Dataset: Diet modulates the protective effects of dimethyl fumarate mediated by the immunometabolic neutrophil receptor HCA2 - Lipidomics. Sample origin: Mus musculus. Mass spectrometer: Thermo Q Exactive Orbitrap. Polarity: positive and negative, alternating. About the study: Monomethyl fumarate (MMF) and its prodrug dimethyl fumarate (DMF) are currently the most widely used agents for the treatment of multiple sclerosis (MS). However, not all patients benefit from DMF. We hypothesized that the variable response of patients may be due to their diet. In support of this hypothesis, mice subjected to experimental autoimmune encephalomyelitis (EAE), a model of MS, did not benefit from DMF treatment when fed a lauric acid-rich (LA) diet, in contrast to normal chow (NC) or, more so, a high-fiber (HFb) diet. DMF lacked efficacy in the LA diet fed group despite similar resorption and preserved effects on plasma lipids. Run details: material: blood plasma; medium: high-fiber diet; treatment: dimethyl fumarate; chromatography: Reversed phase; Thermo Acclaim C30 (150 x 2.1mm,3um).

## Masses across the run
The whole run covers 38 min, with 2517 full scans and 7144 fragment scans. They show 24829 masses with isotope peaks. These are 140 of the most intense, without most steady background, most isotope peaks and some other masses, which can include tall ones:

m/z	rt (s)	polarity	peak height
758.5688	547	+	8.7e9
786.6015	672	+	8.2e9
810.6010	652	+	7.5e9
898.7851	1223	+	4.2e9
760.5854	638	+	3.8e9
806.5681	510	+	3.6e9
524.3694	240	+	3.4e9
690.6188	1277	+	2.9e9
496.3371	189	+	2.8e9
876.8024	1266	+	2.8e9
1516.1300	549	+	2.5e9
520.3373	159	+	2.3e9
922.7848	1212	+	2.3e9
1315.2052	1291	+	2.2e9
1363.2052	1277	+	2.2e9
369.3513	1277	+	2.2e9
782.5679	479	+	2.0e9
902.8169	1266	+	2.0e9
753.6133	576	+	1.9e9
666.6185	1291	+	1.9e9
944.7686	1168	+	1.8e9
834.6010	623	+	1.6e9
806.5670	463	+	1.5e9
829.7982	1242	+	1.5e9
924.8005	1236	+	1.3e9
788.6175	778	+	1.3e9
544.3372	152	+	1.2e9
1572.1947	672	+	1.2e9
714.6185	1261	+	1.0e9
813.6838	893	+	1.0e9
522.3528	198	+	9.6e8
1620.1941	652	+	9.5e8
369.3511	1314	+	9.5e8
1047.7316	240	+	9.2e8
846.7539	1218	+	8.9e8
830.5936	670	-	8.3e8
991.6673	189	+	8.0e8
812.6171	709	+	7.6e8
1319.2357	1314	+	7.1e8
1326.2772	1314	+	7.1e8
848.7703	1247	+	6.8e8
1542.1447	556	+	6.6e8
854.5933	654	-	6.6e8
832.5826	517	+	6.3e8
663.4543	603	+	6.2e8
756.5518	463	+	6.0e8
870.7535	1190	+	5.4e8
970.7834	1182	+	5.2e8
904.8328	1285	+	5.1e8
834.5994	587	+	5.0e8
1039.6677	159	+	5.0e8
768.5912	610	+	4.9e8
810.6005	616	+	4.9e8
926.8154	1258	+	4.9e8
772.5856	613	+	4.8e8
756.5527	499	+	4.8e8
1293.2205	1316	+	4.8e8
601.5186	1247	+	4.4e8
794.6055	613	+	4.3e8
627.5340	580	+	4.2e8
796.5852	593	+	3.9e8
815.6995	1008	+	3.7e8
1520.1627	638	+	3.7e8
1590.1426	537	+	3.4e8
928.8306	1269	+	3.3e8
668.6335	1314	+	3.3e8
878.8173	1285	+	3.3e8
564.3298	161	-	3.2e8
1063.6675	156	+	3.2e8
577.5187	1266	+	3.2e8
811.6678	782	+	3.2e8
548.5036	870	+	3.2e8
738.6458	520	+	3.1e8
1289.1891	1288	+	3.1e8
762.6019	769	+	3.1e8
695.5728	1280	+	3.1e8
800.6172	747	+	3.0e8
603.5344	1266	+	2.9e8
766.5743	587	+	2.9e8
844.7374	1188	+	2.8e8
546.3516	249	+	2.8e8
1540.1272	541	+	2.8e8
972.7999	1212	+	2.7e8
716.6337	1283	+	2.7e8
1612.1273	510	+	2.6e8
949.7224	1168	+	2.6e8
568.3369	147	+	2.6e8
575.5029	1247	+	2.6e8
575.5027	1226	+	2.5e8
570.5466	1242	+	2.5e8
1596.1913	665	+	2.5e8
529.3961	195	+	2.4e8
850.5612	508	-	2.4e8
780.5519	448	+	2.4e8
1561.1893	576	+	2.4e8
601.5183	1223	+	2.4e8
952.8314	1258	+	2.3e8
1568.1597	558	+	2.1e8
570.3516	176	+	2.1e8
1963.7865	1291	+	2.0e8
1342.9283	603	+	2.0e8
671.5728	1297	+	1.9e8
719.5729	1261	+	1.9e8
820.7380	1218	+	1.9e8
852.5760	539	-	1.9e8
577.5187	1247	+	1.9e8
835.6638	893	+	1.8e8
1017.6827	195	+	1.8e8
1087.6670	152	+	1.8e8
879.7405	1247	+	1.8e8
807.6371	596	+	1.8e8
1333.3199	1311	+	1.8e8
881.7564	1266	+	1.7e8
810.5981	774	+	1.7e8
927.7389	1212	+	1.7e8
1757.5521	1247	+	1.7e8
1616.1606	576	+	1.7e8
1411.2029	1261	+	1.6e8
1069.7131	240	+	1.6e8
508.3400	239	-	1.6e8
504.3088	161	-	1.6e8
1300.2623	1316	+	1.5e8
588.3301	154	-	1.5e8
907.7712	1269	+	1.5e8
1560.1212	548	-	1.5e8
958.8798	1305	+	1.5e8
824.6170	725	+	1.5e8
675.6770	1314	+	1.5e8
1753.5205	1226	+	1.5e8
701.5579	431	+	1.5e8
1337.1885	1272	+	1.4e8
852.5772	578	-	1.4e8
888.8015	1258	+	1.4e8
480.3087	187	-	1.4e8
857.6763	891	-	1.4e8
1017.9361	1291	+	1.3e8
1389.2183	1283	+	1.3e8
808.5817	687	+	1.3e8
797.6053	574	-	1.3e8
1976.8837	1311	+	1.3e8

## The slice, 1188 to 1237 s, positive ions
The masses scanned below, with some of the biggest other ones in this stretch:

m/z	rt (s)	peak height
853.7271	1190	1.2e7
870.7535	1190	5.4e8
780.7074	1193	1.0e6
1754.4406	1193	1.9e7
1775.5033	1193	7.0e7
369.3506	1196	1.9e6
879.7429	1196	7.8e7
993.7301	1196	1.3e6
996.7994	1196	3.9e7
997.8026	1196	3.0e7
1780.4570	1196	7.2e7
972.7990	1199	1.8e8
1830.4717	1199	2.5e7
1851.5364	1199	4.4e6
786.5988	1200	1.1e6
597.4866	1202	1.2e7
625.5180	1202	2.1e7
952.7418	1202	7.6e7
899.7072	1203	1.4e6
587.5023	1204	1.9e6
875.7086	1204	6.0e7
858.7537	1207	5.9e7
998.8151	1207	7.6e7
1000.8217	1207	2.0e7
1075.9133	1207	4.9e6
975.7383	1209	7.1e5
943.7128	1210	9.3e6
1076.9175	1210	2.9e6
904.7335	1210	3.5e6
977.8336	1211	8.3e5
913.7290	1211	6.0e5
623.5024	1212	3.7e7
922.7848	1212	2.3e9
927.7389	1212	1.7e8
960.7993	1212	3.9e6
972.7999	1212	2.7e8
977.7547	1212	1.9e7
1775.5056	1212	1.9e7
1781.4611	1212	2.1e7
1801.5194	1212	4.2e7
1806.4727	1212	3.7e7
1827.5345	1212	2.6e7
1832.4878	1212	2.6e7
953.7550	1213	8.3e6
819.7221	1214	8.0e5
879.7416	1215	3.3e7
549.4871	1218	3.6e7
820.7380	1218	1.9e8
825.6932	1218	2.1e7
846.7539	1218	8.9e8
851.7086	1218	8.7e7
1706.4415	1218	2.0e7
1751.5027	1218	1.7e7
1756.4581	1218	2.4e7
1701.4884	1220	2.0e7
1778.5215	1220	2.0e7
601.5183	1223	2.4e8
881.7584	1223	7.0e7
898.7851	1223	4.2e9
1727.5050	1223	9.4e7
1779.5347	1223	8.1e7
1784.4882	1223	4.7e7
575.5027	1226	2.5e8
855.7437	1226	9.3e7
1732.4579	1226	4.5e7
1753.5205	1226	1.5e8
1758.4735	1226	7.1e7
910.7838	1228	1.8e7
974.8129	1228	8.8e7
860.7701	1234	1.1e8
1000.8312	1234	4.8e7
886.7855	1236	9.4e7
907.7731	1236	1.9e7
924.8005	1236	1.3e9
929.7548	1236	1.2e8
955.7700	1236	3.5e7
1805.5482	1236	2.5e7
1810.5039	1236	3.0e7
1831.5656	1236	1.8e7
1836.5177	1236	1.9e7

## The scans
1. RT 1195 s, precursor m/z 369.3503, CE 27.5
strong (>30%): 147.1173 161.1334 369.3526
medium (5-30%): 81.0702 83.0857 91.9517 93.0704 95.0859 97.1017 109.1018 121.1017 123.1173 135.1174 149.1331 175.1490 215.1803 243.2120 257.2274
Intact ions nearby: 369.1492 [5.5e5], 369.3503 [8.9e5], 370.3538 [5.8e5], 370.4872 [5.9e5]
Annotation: Composition C27H45+; not identified further. Likely class: Steroids and steroid derivatives.
Peak assignments: 81.0702: C6H9+ | 83.0857: C6H11+ | 93.0704: C7H9+ | 95.0859: C7H11+ | 97.1017: C7H13+ | 109.1018: C8H13+ | 121.1017: C9H13+ | 123.1173: C9H15+ | 135.1174: C10H15+ | 147.1173: C11H15+ | 149.1331: C11H17+ | 161.1334: C12H17+ | 175.1490: C13H19+ | 215.1803: C16H23+ | 243.2120: C18H27+ | 257.2274: C19H29+ | 369.3526: precursor

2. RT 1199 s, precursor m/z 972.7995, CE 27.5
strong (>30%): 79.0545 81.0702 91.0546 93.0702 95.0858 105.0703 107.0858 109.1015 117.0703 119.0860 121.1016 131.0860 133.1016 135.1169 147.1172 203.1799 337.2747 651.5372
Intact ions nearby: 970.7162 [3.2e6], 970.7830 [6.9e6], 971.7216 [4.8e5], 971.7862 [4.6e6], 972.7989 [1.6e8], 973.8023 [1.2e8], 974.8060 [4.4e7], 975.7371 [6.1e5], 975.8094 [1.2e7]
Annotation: [M+NH4]+ of TG 60:10, C63H102O6 (rule-based lipid annotation). Only the total of carbons and double bonds is known.
Peak assignments: 79.0545: C6H7+ | 81.0702: C6H9+ | 91.0546: C7H7+ | 93.0702: C7H9+ | 95.0858: C7H11+ | 105.0703: C8H9+ | 107.0858: C8H11+ | 109.1015: C8H13+ | 117.0703: C9H9+ | 119.0860: C9H11+ | 121.1016: C9H13+ | 131.0860: C10H11+ | 133.1016: C10H13+ | 135.1169: C10H15+ | 147.1172: C11H15+ | 203.1799: C15H23+ | 337.2747: C21H37O3+ | 651.5372: C43H71O4+

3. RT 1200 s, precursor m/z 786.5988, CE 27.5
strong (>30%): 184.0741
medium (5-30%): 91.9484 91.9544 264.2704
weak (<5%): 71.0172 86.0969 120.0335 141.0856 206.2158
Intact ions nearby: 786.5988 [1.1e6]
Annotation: PC 36:2, C44H84NO8P, [M+H]+; phosphatidylcholine by its class-specific fragments. Only the total of carbons and double bonds is known.
Peak assignments: 184.0741: C5H15NO4P+ | 264.2704: C18H34N+

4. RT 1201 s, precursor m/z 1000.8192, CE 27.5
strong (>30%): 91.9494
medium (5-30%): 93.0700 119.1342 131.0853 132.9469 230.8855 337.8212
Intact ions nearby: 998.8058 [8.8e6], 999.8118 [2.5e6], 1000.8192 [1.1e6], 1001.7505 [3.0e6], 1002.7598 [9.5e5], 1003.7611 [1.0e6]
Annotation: Best ion formula, uncertain: C65H108NO6+. What was isolated is the M+2 isotope of that ion.

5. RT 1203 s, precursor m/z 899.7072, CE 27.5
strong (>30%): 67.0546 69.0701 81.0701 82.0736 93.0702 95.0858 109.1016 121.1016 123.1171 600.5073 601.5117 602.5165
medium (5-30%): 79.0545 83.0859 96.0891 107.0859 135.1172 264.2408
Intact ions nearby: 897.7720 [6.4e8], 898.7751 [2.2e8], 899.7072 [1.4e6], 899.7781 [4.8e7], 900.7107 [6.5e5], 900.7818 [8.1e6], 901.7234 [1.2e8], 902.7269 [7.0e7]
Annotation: Best ion formula, uncertain: C57H96NaO6+. The spectrum may be mixed.
Peak assignments: 67.0546: C5H7+ | 69.0701: C5H9+ | 79.0545: C6H7+ | 81.0701: C6H9+ | 83.0859: C6H11+ | 93.0702: C7H9+ | 95.0858: C7H11+ | 107.0859: C8H11+ | 109.1016: C8H13+ | 121.1016: C9H13+ | 123.1171: C9H15+ | 135.1172: C10H15+

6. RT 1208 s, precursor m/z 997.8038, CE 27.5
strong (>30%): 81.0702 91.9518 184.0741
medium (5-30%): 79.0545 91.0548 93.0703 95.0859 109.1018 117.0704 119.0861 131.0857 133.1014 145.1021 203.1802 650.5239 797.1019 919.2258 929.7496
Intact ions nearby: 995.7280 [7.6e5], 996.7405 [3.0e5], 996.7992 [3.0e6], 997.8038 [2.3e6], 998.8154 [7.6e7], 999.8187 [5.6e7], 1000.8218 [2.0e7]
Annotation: Losses from the precursor: C5H8 to 929.7496. Fragments with one fitting formula: 145.1021 C11H13+, 133.1014 C10H13+, 119.0861 C9H11+, 117.0704 C9H9+, 109.1018 C8H13+, 95.0859 C7H11+, 93.0703 C7H9+, 91.0548 C7H7+, 81.0702 C6H9+, 79.0545 C6H7+. No confident formula. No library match.

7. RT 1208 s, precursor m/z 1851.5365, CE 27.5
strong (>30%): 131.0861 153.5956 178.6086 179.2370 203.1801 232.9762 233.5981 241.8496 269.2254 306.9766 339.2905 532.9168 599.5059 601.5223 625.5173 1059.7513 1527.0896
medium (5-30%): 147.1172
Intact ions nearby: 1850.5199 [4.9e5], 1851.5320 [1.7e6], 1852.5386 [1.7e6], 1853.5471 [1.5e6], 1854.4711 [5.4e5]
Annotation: Best ion formula, uncertain: C120H204NO12+. This ion alone may not settle the call. Some main peaks are unassigned, so the spectrum may be mixed.

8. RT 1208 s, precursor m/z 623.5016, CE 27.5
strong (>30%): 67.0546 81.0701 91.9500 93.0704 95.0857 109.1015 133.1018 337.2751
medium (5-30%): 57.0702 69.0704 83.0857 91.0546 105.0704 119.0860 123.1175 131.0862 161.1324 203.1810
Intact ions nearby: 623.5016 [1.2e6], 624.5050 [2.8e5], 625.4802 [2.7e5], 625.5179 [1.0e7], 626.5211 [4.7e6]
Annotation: Composition C41H67O4+; not identified further. Likely class: Glycerolipids. A better scan would help confirm this.
Peak assignments: 57.0702: C4H9+ | 67.0546: C5H7+ | 69.0704: C5H9+ | 81.0701: C6H9+ | 83.0857: C6H11+ | 91.0546: C7H7+ | 93.0704: C7H9+ | 95.0857: C7H11+ | 105.0704: C8H9+ | 109.1015: C8H13+ | 119.0860: C9H11+ | 123.1175: C9H15+ | 131.0862: C10H11+ | 133.1018: C10H13+ | 161.1324: C12H17+ | 203.1810: C15H23+ | 337.2751: C21H37O3+

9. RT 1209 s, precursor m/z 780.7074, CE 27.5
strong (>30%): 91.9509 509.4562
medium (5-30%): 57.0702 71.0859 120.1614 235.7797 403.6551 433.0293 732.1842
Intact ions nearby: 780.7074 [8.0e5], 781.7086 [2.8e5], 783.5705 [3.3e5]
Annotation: Composition C48H94NO6+; not identified further. A better scan would help confirm this. Some main peaks are unassigned, so the spectrum may be mixed.

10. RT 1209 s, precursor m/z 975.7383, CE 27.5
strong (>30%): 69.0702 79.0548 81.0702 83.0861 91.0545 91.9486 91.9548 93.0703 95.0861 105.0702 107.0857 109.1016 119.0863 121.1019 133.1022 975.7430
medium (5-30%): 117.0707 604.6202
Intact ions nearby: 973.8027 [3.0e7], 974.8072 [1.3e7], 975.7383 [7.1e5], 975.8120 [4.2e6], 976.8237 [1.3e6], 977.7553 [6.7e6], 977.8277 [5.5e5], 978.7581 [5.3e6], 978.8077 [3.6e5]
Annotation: Best ion formula, uncertain: C63H100NaO6+. The spectrum may be mixed.
Peak assignments: 69.0702: C5H9+ | 79.0548: C6H7+ | 81.0702: C6H9+ | 83.0861: C6H11+ | 91.0545: C7H7+ | 93.0703: C7H9+ | 95.0861: C7H11+ | 105.0702: C8H9+ | 107.0857: C8H11+ | 109.1016: C8H13+ | 117.0707: C9H9+ | 119.0863: C9H11+ | 121.1019: C9H13+ | 133.1022: C10H13+ | 975.7430: precursor

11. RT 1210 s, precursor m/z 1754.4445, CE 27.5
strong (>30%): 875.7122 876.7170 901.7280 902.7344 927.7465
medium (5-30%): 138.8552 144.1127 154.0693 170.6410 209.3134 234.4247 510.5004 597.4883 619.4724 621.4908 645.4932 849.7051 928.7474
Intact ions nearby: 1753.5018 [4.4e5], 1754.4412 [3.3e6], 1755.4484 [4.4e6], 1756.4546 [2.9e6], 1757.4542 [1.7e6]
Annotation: Best ion formula, uncertain: C114H193O12+. This ion alone may not settle the call. Some main peaks are unassigned, so the spectrum may be mixed.

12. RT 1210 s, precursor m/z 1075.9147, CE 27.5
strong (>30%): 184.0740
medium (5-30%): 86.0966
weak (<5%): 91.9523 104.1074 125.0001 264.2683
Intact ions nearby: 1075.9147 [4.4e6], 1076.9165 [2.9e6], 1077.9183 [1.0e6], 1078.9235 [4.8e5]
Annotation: [M+H]+ of C65H123N2O7P; a weak lead is CCCCCC=CCC=CCCCCCCCCCCCC(=O)NC(COP(=O)([O-])OCC[N+](C)(C)C)C(C=CCCCCCCCCCCCCC)OC(=O)CCCCCCCCCC=CCCCCCCCC or something close to it.
Peak assignments: 86.0966: C5H12N+ | 125.0001: C2H6O4P+ | 184.0740: C5H15NO4P+

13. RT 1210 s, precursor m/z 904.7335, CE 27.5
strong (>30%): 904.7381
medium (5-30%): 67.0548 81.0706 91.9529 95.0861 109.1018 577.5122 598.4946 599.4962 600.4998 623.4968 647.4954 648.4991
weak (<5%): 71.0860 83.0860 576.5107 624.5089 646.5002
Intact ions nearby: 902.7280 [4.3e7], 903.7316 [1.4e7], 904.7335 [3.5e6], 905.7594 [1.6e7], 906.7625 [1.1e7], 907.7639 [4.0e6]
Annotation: Best ion formula, uncertain: C56H99NNaO6+. This ion alone may not settle the call.
Peak assignments: 67.0548: C5H7+ | 71.0860: C5H11+ | 81.0706: C6H9+ | 83.0860: C6H11+ | 95.0861: C7H11+ | 109.1018: C8H13+ | 598.4946: C40H65NNaO+ | 646.5002: C37H69NNaO6+ | 648.4991: C40H67NNaO4+ | 904.7381: precursor

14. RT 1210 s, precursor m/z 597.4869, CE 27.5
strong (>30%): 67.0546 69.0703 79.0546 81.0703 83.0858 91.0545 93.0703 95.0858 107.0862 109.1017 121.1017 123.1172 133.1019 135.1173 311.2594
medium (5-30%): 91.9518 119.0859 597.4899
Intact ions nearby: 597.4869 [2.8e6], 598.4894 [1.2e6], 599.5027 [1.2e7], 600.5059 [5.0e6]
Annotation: Fragments with one fitting formula: 135.1173 C10H15+, 133.1019 C10H13+, 123.1172 C9H15+, 121.1017 C9H13+, 119.0859 C9H11+, 109.1017 C8H13+, 107.0862 C8H11+, 95.0858 C7H11+, 93.0703 C7H9+, 91.0545 C7H7+, 83.0858 C6H11+, 81.0703 C6H9+, 79.0546 C6H7+, 69.0703 C5H9+, 67.0546 C5H7+. No confident formula. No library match.

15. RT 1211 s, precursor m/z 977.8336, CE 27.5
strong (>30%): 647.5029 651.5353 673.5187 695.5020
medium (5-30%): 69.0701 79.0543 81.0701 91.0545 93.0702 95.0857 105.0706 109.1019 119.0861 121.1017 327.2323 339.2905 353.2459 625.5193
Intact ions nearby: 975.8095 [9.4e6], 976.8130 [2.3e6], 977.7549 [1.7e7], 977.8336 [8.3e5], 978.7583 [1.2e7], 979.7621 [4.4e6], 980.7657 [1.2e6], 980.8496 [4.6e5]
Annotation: Best ion formula, uncertain: C62H109N2O6+. This ion alone may not settle the call. The spectrum may be mixed.
Peak assignments: 69.0701: C5H9+ | 79.0543: C6H7+ | 81.0701: C6H9+ | 91.0545: C7H7+ | 93.0702: C7H9+ | 95.0857: C7H11+ | 105.0706: C8H9+ | 109.1019: C8H13+ | 119.0861: C9H11+ | 121.1017: C9H13+ | 327.2323: C22H31O2+ | 339.2905: C21H39O3+ | 673.5187: C40H69N2O6+ | 695.5020: C42H67N2O6+

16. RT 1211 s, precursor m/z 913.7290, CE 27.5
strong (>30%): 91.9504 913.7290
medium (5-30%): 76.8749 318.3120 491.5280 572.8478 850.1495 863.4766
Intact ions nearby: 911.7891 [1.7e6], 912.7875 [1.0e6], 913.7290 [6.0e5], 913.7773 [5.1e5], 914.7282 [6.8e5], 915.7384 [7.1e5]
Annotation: Best ion formula, uncertain: C60H97O6+. This ion alone may not settle the call. Some main peaks are unassigned, so the spectrum may be mixed.

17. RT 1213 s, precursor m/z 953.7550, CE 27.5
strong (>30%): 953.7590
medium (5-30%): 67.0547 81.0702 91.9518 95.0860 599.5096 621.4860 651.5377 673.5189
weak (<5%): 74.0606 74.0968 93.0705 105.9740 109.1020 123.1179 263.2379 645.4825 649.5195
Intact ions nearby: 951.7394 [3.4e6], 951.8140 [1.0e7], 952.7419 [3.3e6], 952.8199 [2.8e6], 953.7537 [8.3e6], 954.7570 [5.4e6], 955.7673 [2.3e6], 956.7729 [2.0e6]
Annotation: C61H102NaO6+; most likely C61H102O6 as [M+Na]+. No structure assigned. Likely class: Glycerolipids. A better scan would help confirm this.
Peak assignments: 67.0547: C5H7+ | 81.0702: C6H9+ | 93.0705: C7H9+ | 95.0860: C7H11+ | 109.1020: C8H13+ | 123.1179: C9H15+ | 263.2379: C18H31O+ | 599.5096: C39H67O4+ | 645.4825: C41H66NaO4+ | 953.7590: precursor

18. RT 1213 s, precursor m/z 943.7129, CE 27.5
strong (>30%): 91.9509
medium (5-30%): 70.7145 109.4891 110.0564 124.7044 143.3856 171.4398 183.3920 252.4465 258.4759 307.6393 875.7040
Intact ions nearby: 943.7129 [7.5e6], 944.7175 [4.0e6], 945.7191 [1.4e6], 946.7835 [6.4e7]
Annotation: Best ion formula, uncertain: C59H100KO6+. This ion alone may not settle the call. Some main peaks are unassigned, so the spectrum may be mixed.

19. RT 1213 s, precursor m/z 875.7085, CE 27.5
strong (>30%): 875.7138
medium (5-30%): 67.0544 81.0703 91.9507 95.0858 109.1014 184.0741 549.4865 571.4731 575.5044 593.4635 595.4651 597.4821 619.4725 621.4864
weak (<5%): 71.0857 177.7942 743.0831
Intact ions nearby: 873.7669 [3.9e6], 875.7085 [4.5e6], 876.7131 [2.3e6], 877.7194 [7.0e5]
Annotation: Composition C55H96NaO6+; not identified further. Likely class: Glycerolipids. A better scan would help confirm this.
Peak assignments: 67.0544: C5H7+ | 71.0857: C5H11+ | 81.0703: C6H9+ | 95.0858: C7H11+ | 109.1014: C8H13+ | 593.4635: C39H61O4+ | 597.4821: C37H66NaO4+ | 619.4725: C39H64NaO4+ | 875.7138: precursor

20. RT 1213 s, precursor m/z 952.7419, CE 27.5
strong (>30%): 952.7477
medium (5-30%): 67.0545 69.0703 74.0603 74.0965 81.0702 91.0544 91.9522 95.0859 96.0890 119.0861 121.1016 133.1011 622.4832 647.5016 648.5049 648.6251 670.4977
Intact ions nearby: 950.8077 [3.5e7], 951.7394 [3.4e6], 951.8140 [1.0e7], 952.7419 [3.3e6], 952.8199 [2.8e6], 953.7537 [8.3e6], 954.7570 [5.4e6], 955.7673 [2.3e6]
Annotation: Fragments with one fitting formula: 121.1016 C9H13+, 119.0861 C9H11+, 95.0859 C7H11+, 91.0544 C7H7+, 81.0702 C6H9+, 74.0965 C4H12N+, 74.0603 C3H8NO+, 69.0703 C5H9+, 67.0545 C5H7+. No confident formula. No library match.

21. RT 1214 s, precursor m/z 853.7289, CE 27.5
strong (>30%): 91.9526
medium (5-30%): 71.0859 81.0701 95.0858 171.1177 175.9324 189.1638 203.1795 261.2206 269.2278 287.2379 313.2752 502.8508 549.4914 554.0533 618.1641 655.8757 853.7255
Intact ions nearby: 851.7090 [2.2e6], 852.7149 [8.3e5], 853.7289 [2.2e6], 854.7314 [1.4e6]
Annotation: Best ion formula, uncertain: C55H97O6+. Likely class: Glycerolipids.
Peak assignments: 71.0859: C5H11+ | 81.0701: C6H9+ | 95.0858: C7H11+ | 171.1177: C13H15+ | 189.1638: C14H21+ | 203.1795: C15H23+ | 261.2206: C18H29O+ | 269.2278: C20H29+ | 287.2379: C20H31O+ | 313.2752: C19H37O3+ | 549.4914: C35H65O4+ | 853.7255: precursor

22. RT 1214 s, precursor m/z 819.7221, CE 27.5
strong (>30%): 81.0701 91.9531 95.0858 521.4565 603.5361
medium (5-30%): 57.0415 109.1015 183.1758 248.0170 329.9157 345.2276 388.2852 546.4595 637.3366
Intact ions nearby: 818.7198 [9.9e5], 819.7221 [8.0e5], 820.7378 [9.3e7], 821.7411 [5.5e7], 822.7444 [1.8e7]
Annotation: Fragments with one fitting formula: 109.1015 C8H13+, 95.0858 C7H11+, 81.0701 C6H9+. No confident formula. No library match.

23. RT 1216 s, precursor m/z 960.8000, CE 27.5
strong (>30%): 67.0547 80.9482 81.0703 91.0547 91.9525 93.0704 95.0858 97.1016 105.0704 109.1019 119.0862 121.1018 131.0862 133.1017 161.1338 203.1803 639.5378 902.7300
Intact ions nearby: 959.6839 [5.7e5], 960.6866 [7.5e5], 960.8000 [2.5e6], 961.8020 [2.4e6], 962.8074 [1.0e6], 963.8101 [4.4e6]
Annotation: Best ion formula, uncertain: C62H106NO6+. A better scan would help confirm this.
Peak assignments: 67.0547: C5H7+ | 81.0703: C6H9+ | 91.0547: C7H7+ | 93.0704: C7H9+ | 95.0858: C7H11+ | 97.1016: C7H13+ | 105.0704: C8H9+ | 109.1019: C8H13+ | 119.0862: C9H11+ | 121.1018: C9H13+ | 131.0862: C10H11+ | 133.1017: C10H13+ | 161.1338: C12H17+ | 203.1803: C15H23+ | 639.5378: C42H71O4+ | 902.7300: C58H96NO6+ (loss of C4H10)

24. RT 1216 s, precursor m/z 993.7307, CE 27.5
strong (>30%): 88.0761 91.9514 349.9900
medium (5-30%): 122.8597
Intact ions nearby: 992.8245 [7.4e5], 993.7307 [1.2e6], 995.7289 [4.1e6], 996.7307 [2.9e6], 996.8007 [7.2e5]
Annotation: This mass peaks at the same time as that of scan 2, and together they fit one molecule, C63H102O6, as [M+NH4]+ there and [M+K]+ here. That would make the ion C63H102KO6+.

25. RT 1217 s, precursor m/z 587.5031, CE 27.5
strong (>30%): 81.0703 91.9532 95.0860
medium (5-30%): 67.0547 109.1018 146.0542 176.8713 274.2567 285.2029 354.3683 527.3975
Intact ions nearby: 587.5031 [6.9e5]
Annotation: Composition C38H67O4+; not identified further. A better scan would help confirm this. Some main peaks are unassigned, so the spectrum may be mixed.

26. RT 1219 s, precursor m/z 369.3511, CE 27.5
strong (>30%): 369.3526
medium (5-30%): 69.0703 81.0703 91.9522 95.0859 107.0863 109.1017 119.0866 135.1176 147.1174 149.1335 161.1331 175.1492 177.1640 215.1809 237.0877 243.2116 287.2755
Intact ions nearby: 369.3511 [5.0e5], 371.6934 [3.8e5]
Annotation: Composition C27H45+; not identified further. Likely class: Steroids and steroid derivatives.
Peak assignments: 69.0703: C5H9+ | 81.0703: C6H9+ | 95.0859: C7H11+ | 107.0863: C8H11+ | 109.1017: C8H13+ | 119.0866: C9H11+ | 135.1176: C10H15+ | 147.1174: C11H15+ | 149.1335: C11H17+ | 161.1331: C12H17+ | 175.1492: C13H19+ | 177.1640: C13H21+ | 215.1809: C16H23+ | 243.2116: C18H27+ | 287.2755: C21H35+ (loss of C6H10) | 369.3526: precursor

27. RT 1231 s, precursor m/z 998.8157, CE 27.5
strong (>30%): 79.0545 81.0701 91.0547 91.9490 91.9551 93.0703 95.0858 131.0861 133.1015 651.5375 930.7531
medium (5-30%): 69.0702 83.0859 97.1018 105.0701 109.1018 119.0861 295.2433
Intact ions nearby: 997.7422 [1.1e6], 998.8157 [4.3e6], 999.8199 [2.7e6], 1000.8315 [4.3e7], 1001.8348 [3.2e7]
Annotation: Composition C65H108NO6+; not identified further. Likely class: Glycerolipids.
Peak assignments: 69.0702: C5H9+ | 79.0545: C6H7+ | 81.0701: C6H9+ | 83.0859: C6H11+ | 91.0547: C7H7+ | 93.0703: C7H9+ | 95.0858: C7H11+ | 97.1018: C7H13+ | 105.0701: C8H9+ | 109.1018: C8H13+ | 119.0861: C9H11+ | 131.0861: C10H11+ | 133.1015: C10H13+ | 295.2433: C22H31+ | 651.5375: C43H71O4+ | 930.7531: C60H100NO6+ (loss of C5H8)

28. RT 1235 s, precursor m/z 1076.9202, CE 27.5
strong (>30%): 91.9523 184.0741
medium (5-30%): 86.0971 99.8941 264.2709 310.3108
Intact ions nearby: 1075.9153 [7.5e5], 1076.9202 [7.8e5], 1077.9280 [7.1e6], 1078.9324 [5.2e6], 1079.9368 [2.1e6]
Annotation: Best ion formula, uncertain: C65H124N2O7P+. What was isolated is the M+1 isotope of that ion.

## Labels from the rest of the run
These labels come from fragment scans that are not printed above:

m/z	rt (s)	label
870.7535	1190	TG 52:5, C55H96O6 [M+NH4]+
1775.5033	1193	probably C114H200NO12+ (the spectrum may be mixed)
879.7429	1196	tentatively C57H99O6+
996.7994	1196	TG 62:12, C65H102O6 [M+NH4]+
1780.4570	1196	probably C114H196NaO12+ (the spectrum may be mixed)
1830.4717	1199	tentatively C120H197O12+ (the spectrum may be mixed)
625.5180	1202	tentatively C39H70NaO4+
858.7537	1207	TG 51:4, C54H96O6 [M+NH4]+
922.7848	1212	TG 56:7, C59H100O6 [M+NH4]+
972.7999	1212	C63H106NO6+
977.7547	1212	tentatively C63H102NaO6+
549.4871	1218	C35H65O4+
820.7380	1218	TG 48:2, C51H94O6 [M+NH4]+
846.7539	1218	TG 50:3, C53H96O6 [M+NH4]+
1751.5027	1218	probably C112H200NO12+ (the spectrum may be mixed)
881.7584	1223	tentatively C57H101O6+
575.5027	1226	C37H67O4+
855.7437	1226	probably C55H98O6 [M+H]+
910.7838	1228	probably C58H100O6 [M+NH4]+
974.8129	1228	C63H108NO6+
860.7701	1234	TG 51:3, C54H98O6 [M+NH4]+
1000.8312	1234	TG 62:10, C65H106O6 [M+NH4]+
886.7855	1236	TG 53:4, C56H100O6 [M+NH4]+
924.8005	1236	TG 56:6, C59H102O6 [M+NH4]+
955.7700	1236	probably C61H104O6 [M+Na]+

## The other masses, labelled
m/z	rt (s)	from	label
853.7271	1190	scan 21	tentatively C55H97O6+
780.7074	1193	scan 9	probably C48H94NO6+ (the spectrum may be mixed)
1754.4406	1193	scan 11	tentatively C114H193O12+ (the spectrum may be mixed)
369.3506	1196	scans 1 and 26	C27H45+
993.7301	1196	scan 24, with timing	probably [M+K]+ of the molecule that gives 972.7990 (TG 60:10)
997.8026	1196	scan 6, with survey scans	probably an isotope peak of 996.7994
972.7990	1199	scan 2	TG 60:10, C63H102O6 [M+NH4]+
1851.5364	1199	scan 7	tentatively C120H204NO12+ (the spectrum may be mixed)
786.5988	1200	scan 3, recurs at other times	PC 36:2, C44H84NO8P [M+H]+ (perhaps background, or a peak's tail)
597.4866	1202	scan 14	unassigned
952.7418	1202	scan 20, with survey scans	probably an isotope peak of 951.7385
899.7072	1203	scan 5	tentatively C57H96NaO6+ (the spectrum may be mixed)
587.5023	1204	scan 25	probably C38H67O4+ (the spectrum may be mixed)
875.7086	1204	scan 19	probably C55H96NaO6+
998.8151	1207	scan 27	C65H108NO6+
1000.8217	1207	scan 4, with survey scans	probably an isotope peak of 998.8151
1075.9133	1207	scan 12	tentatively CCCCCC=CCC=CCCCCCCCCCCCC(=O)NC(COP(=O)([O-])OCC[N+](C)(C)C)C(C=CCCCCCCCCCCCCC)OC(=O)CCCCCCCCCC=CCCCCCCCC or an isomer, C65H123N2O7P [M+H]+
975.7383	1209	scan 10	tentatively C63H100NaO6+ (the spectrum may be mixed)
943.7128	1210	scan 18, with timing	probably [M+K]+ of the molecule that gives 922.7848 (TG 56:7)
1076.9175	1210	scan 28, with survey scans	probably an isotope peak of 1075.9133
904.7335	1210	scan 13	tentatively C56H99NNaO6+
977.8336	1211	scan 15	tentatively C62H109N2O6+ (the spectrum may be mixed)
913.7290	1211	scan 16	tentatively C60H97O6+ (the spectrum may be mixed)
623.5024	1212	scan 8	probably C41H67O4+
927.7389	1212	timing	probably [M+Na]+ of the molecule that gives 922.7848 (TG 56:7)
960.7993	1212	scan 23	tentatively C62H106NO6+
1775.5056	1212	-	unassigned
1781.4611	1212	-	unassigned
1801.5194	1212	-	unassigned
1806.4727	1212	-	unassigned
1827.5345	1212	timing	probably [2M+NH4]+ of the molecule that gives 922.7848 (TG 56:7)
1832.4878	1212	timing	probably [2M+Na]+ of the molecule that gives 922.7848 (TG 56:7)
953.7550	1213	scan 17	probably C61H102O6 [M+Na]+
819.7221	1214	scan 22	unassigned
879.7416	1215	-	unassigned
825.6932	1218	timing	probably [M+Na]+ of the molecule that gives 820.7380 (TG 48:2)
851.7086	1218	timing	probably [M+Na]+ of the molecule that gives 846.7539 (TG 50:3)
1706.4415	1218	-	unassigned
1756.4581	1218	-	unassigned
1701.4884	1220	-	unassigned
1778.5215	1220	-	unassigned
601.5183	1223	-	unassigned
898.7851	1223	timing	probably [M+NH4]+ of the molecule that gives 881.7584 (tentatively C57H100O6)
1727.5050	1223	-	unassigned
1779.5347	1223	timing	probably [2M+NH4]+ of the molecule that gives 881.7584 (tentatively C57H100O6)
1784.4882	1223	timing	probably [2M+Na]+ of the molecule that gives 881.7584 (tentatively C57H100O6)
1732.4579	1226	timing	probably [2M+Na]+ of the molecule that gives 855.7437 (C55H98O6)
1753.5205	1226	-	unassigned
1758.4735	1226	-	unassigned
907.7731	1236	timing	probably [M+H]+ of the molecule that gives 924.8005 (TG 56:6)
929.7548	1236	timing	probably [M+Na]+ of the molecule that gives 924.8005 (TG 56:6)
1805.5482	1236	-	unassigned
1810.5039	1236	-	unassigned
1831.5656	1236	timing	probably [2M+NH4]+ of the molecule that gives 924.8005 (TG 56:6)
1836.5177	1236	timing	probably [2M+Na]+ of the molecule that gives 924.8005 (TG 56:6)

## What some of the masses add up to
- At 1199 s, 2 masses probably come from one molecule, TG 60:10 (C63H102O6): 972.7990 [M+NH4]+ and 993.7301 [M+K]+.
- At 1212 s, 5 masses probably come from one molecule, TG 56:7 (C59H100O6): 922.7848 [M+NH4]+, 927.7389 [M+Na]+, 943.7128 [M+K]+, 1832.4878 [2M+Na]+ and 1827.5345 [2M+NH4]+.
- At 1218 s, 2 masses probably come from one molecule, TG 50:3 (C53H96O6): 846.7539 [M+NH4]+ and 851.7086 [M+Na]+.
- At 1218 s, 2 masses probably come from one molecule, TG 48:2 (C51H94O6): 820.7380 [M+NH4]+ and 825.6932 [M+Na]+.
- At 1223 s, 4 masses probably come from one molecule, C57H100O6: 881.7584 [M+H]+, 898.7851 [M+NH4]+, 1784.4882 [2M+Na]+ and 1779.5347 [2M+NH4]+.
- At 1226 s, 2 masses probably come from one molecule, C55H98O6: 855.7437 [M+H]+ and 1732.4579 [2M+Na]+.
- At 1236 s, 5 masses probably come from one molecule, TG 56:6 (C59H102O6): 924.8005 [M+NH4]+, 907.7731 [M+H]+, 929.7548 [M+Na]+, 1836.5177 [2M+Na]+ and 1831.5656 [2M+NH4]+.